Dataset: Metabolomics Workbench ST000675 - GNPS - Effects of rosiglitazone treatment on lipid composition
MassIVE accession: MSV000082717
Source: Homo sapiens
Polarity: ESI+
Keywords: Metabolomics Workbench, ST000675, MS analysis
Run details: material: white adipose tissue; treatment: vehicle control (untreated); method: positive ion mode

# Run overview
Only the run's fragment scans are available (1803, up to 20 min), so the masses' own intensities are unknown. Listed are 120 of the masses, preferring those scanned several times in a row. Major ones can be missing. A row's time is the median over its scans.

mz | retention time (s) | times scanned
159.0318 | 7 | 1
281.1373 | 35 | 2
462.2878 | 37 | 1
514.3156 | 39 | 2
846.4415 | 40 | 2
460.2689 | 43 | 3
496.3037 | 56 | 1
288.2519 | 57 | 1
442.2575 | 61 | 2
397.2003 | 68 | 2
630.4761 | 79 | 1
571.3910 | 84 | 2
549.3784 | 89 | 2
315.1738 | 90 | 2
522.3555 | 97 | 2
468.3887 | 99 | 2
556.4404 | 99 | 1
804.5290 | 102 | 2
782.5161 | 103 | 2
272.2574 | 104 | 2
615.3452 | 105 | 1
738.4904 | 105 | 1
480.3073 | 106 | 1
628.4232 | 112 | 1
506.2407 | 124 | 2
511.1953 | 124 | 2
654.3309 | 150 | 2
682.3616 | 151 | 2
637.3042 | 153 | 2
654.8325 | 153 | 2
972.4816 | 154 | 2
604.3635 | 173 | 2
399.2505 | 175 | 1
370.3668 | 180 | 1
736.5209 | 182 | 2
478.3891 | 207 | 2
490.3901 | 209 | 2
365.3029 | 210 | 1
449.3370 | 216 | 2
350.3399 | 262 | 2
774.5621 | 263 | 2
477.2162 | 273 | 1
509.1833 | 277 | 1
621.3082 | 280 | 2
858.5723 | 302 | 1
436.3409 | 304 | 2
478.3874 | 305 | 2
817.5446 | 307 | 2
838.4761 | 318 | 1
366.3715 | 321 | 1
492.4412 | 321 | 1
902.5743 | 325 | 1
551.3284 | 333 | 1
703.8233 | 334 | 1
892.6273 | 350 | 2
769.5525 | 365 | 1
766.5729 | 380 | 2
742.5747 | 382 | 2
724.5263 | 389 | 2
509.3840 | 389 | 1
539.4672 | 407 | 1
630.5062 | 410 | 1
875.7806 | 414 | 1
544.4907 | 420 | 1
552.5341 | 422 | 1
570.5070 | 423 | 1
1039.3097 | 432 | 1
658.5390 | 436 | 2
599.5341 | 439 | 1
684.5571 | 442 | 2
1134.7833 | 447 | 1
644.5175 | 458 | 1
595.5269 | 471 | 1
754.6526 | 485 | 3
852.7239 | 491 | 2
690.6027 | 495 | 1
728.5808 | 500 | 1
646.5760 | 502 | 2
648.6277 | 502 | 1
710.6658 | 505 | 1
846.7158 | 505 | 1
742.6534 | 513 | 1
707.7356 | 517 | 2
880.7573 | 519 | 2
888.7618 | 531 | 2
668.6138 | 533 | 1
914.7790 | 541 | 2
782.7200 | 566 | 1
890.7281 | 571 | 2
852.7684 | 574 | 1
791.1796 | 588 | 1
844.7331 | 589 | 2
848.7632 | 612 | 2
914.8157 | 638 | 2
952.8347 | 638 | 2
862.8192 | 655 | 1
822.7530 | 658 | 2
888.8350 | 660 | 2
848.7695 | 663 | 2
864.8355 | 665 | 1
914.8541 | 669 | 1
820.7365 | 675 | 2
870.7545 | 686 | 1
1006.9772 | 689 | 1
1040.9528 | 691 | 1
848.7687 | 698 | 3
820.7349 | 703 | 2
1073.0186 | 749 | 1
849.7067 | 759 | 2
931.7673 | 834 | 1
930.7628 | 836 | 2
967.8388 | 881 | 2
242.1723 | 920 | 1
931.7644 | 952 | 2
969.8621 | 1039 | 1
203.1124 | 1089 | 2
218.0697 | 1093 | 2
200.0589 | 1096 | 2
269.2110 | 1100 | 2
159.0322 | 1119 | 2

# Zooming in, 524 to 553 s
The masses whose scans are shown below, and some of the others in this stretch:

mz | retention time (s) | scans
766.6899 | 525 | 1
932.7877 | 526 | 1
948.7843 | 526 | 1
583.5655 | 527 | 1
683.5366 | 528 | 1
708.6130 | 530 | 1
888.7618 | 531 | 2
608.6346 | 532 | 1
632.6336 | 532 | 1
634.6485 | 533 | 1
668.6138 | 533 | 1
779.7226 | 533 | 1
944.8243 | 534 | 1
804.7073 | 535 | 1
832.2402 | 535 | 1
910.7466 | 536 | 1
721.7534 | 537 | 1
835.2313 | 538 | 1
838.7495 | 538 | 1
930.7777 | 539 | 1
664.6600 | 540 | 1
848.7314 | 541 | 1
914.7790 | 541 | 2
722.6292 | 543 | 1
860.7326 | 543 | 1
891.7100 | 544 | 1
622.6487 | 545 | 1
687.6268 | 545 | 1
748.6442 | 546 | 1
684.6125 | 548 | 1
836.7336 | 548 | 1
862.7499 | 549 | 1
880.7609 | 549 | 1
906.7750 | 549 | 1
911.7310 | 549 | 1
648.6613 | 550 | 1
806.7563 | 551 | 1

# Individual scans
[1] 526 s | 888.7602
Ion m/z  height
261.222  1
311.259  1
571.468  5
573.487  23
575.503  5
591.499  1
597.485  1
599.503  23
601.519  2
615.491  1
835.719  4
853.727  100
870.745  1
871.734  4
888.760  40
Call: Ion C55H102NO7+, likely [M+NH4]+ of C55H98O7; structure open. (p = 0.96). Class: Glycerolipids.
Fragment ions: 573.487 = C37H65O4+; 575.503 = C37H67O4+; 599.503 = C39H67O4+; 853.727 = C55H97O6+ (loss of H2O + NH3); 888.760 = precursor

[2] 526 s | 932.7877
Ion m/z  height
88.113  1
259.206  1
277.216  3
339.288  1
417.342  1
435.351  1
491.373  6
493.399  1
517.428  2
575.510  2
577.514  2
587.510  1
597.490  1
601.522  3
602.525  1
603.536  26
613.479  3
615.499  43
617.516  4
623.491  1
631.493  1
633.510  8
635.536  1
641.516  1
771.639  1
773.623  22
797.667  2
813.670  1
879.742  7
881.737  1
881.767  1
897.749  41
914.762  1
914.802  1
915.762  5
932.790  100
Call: Best ion formula, uncertain: C57H106NO8+.
Fragment ions: 277.216 = C18H29O2+; 491.373 = C30H51O5+; 601.522 = C39H69O4+; 603.536 = C39H71O4+; 615.499 = C39H67O5+; 617.516 = C39H69O5+; 633.510 = C39H69O6+; 879.742 = C57H99O6+ (loss of 2 H2O + NH3); 915.762 = C57H103O8+ (loss of NH3); 932.790 = precursor

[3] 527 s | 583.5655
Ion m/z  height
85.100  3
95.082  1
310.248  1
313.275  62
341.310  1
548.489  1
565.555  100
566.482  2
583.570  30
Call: Composition C37H75O4+; not identified further. (p = 1.00). Class: Glycerolipids.
Fragment ions: 313.275 = C19H37O3+; 565.555 = C37H73O3+ (loss of H2O); 583.570 = precursor

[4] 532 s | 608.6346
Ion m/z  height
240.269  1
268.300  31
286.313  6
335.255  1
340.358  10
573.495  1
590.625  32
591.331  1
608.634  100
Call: Ion C40H82NO2+, likely [M+H]+ of C40H81NO2; structure open. (p = 1.00). Class: Fatty Acyls.
Fragment ions: 268.300 = C18H38N+; 340.358 = C22H46NO+; 590.625 = C40H80NO+ (loss of H2O); 608.634 = precursor

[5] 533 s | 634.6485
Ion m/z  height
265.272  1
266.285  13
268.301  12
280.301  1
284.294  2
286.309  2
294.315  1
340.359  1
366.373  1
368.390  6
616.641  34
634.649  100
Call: Composition C42H84NO2+; not identified further. (p = 1.00).
Fragment ions: 266.285 = C18H36N+; 268.301 = C18H38N+; 284.294 = C18H38NO+; 368.390 = C24H50NO+; 616.641 = C42H82NO+ (loss of H2O); 634.649 = precursor

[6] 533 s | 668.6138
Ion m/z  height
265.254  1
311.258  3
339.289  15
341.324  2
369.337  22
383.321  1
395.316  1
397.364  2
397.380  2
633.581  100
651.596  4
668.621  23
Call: [M+NH4]+ of DG 18:1_20:0, C41H78O5 (rule-based lipid annotation).
Fragment ions: 339.289 = C21H39O3+; 369.337 = C23H45O3+; 633.581 = C41H77O4+ (loss of H2O + NH3); 668.621 = precursor

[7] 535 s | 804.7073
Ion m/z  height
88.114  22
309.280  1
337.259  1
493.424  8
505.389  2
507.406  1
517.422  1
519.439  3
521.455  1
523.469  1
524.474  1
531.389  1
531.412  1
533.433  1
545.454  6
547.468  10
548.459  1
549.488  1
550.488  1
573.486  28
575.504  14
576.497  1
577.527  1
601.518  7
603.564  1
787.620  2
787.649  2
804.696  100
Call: Composition C50H94NO6+; not identified further. (p = 0.98). Class: Glycerolipids.
Fragment ions: 493.424 = C31H57O4+; 505.389 = C31H53O5+; 507.406 = C31H55O5+; 519.439 = C33H59O4+; 521.455 = C33H61O4+; 545.454 = C35H61O4+; 549.488 = C35H65O4+; 573.486 = C37H65O4+; 575.504 = C37H67O4+; 601.518 = C39H69O4+

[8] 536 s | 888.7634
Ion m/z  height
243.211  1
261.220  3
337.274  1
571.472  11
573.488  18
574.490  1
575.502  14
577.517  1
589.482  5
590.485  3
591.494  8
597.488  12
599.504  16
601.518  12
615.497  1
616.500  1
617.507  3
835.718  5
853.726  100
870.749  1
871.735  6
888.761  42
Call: Ion C55H102NO7+, likely [M+NH4]+ of C55H98O7; structure open. (p = 0.99). Class: Glycerolipids.
Fragment ions: 571.472 = C37H63O4+; 573.488 = C37H65O4+; 575.502 = C37H67O4+; 589.482 = C37H65O5+; 599.504 = C39H67O4+; 601.518 = C39H69O4+; 835.718 = C55H95O5+ (loss of 2 H2O + NH3); 853.726 = C55H97O6+ (loss of H2O + NH3); 871.735 = C55H99O7+ (loss of NH3); 888.761 = precursor

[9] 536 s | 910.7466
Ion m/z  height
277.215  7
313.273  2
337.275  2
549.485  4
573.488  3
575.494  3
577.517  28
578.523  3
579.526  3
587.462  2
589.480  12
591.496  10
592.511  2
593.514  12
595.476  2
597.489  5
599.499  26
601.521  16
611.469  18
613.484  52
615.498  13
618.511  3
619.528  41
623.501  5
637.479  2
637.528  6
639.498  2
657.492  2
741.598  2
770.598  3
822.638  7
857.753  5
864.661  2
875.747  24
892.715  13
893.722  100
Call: Composition C55H101NNaO7+; not identified further. Another ion of the same compound would help confirm this. (p = 0.97).
Fragment ions: 599.499 = C37H68NaO4+; 611.469 = C37H64NaO5+; 623.501 = C39H68NaO4+; 893.722 = C55H98NaO7+ (loss of NH3)

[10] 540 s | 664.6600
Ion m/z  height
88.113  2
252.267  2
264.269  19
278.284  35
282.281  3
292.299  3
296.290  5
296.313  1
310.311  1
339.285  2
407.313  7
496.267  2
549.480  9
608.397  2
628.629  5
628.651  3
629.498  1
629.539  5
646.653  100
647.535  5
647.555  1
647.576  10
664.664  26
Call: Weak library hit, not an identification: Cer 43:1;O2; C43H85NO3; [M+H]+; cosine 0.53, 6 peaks. Candidate ion formulas, none certain: C43H86NO3+, score 0.96. If right, neutral C43H85NO3, [M+H]+. Under C43H86NO3+: peaks explained: 646.653 C43H84NO2+, 278.284 C19H36N+, 264.269 C18H34N+. Precursor loses H2O to 646.653.

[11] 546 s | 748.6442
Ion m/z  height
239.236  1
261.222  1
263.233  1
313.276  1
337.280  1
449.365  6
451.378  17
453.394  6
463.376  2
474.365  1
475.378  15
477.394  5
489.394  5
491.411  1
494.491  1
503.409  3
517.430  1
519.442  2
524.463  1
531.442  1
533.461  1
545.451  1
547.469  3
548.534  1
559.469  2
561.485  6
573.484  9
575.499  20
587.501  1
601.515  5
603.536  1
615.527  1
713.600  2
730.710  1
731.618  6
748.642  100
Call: Lipid: TG 43:3 (C46H82O6, [M+NH4]+). Only the total of carbons and double bonds is known.
Fragment ions: 239.236 = C16H31O+; 261.222 = C18H29O+; 449.365 = C28H49O4+; 451.378 = C28H51O4+; 453.394 = C28H53O4+; 463.376 = C29H51O4+; 475.378 = C30H51O4+; 477.394 = C30H53O4+; 489.394 = C31H53O4+; 491.411 = C31H55O4+; 494.491 = C32H64NO2+; 503.409 = C32H55O4+; 519.442 = C33H59O4+; 531.442 = C34H59O4+; 547.469 = C35H63O4+; 561.485 = C36H65O4+; 731.618 = C46H83O6+ (loss of NH3); 748.642 = precursor

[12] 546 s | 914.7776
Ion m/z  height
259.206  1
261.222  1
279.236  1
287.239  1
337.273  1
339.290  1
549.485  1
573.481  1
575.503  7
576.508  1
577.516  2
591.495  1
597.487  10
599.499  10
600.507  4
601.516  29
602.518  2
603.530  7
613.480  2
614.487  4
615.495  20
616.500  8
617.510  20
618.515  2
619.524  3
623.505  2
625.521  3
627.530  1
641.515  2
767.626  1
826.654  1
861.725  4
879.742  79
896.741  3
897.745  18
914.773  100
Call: Level 4: C57H104NO7+.
Fragment ions: 575.503 = C37H67O4+; 597.487 = C39H65O4+; 601.516 = C39H69O4+; 879.742 = C57H99O6+ (loss of H2O + NH3); 914.773 = precursor

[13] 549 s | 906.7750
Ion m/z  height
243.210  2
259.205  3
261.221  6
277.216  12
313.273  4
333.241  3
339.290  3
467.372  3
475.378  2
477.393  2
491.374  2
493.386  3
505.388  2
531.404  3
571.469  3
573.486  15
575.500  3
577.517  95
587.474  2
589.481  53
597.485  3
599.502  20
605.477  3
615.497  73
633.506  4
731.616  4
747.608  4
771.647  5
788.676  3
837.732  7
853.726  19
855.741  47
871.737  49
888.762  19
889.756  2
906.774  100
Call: Composition C55H104NO8+; not identified further. (p = 1.00). Class: Glycerolipids.
Fragment ions: 261.221 = C18H29O+; 277.216 = C18H29O2+; 313.273 = C19H37O3+; 573.486 = C37H65O4+; 577.517 = C37H69O4+; 589.481 = C37H65O5+; 731.616 = C46H83O6+; 853.726 = C55H97O6+ (loss of 2 H2O + NH3); 871.737 = C55H99O7+ (loss of H2O + NH3); 888.762 = C55H102NO7+ (loss of H2O); 906.774 = precursor

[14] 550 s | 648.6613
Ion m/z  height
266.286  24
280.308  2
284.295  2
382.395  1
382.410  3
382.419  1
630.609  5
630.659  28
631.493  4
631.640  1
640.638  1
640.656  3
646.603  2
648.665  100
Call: Best ion formula, uncertain: C43H86NO2+. (p = 0.89).
Fragment ions: 266.286 = C18H36N+; 284.295 = C18H38NO+; 630.659 = C43H84NO+ (loss of H2O); 648.665 = precursor

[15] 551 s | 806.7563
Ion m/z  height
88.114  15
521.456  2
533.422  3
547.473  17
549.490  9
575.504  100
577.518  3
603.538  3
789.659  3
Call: Best ion formula, uncertain: C51H100NO5+. Some main peaks are unassigned, so the spectrum may be mixed.

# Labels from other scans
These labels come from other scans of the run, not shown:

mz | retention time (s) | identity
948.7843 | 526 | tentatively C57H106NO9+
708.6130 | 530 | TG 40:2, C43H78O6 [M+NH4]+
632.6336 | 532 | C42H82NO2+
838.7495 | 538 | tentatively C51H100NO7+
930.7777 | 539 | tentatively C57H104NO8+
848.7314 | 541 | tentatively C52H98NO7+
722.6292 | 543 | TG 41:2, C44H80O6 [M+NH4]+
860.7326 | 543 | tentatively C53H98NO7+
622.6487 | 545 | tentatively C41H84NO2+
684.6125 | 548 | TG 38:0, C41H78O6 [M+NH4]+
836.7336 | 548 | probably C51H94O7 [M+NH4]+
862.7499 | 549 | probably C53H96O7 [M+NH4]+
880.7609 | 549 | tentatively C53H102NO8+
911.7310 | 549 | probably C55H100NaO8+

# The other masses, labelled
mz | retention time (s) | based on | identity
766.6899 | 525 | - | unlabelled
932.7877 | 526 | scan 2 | tentatively C57H106NO8+
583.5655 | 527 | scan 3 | C37H75O4+
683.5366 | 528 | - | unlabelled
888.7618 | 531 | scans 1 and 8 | probably C55H98O7 [M+NH4]+
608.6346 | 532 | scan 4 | probably C40H81NO2 [M+H]+
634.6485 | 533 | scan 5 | C42H84NO2+
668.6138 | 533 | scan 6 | DG 18:1_20:0, C41H78O5 [M+NH4]+
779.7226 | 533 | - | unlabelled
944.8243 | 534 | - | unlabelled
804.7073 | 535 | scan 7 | C50H94NO6+
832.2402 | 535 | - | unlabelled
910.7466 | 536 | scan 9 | probably C55H101NNaO7+
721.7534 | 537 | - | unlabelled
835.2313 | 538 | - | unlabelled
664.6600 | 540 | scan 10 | unlabelled
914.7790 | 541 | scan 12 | C57H104NO7+
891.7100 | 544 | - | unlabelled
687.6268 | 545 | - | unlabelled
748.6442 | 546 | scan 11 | TG 43:3, C46H82O6 [M+NH4]+
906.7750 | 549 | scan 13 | C55H104NO8+
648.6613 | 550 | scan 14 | tentatively C43H86NO2+
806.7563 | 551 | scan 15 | tentatively C51H100NO5+ (the spectrum may be mixed)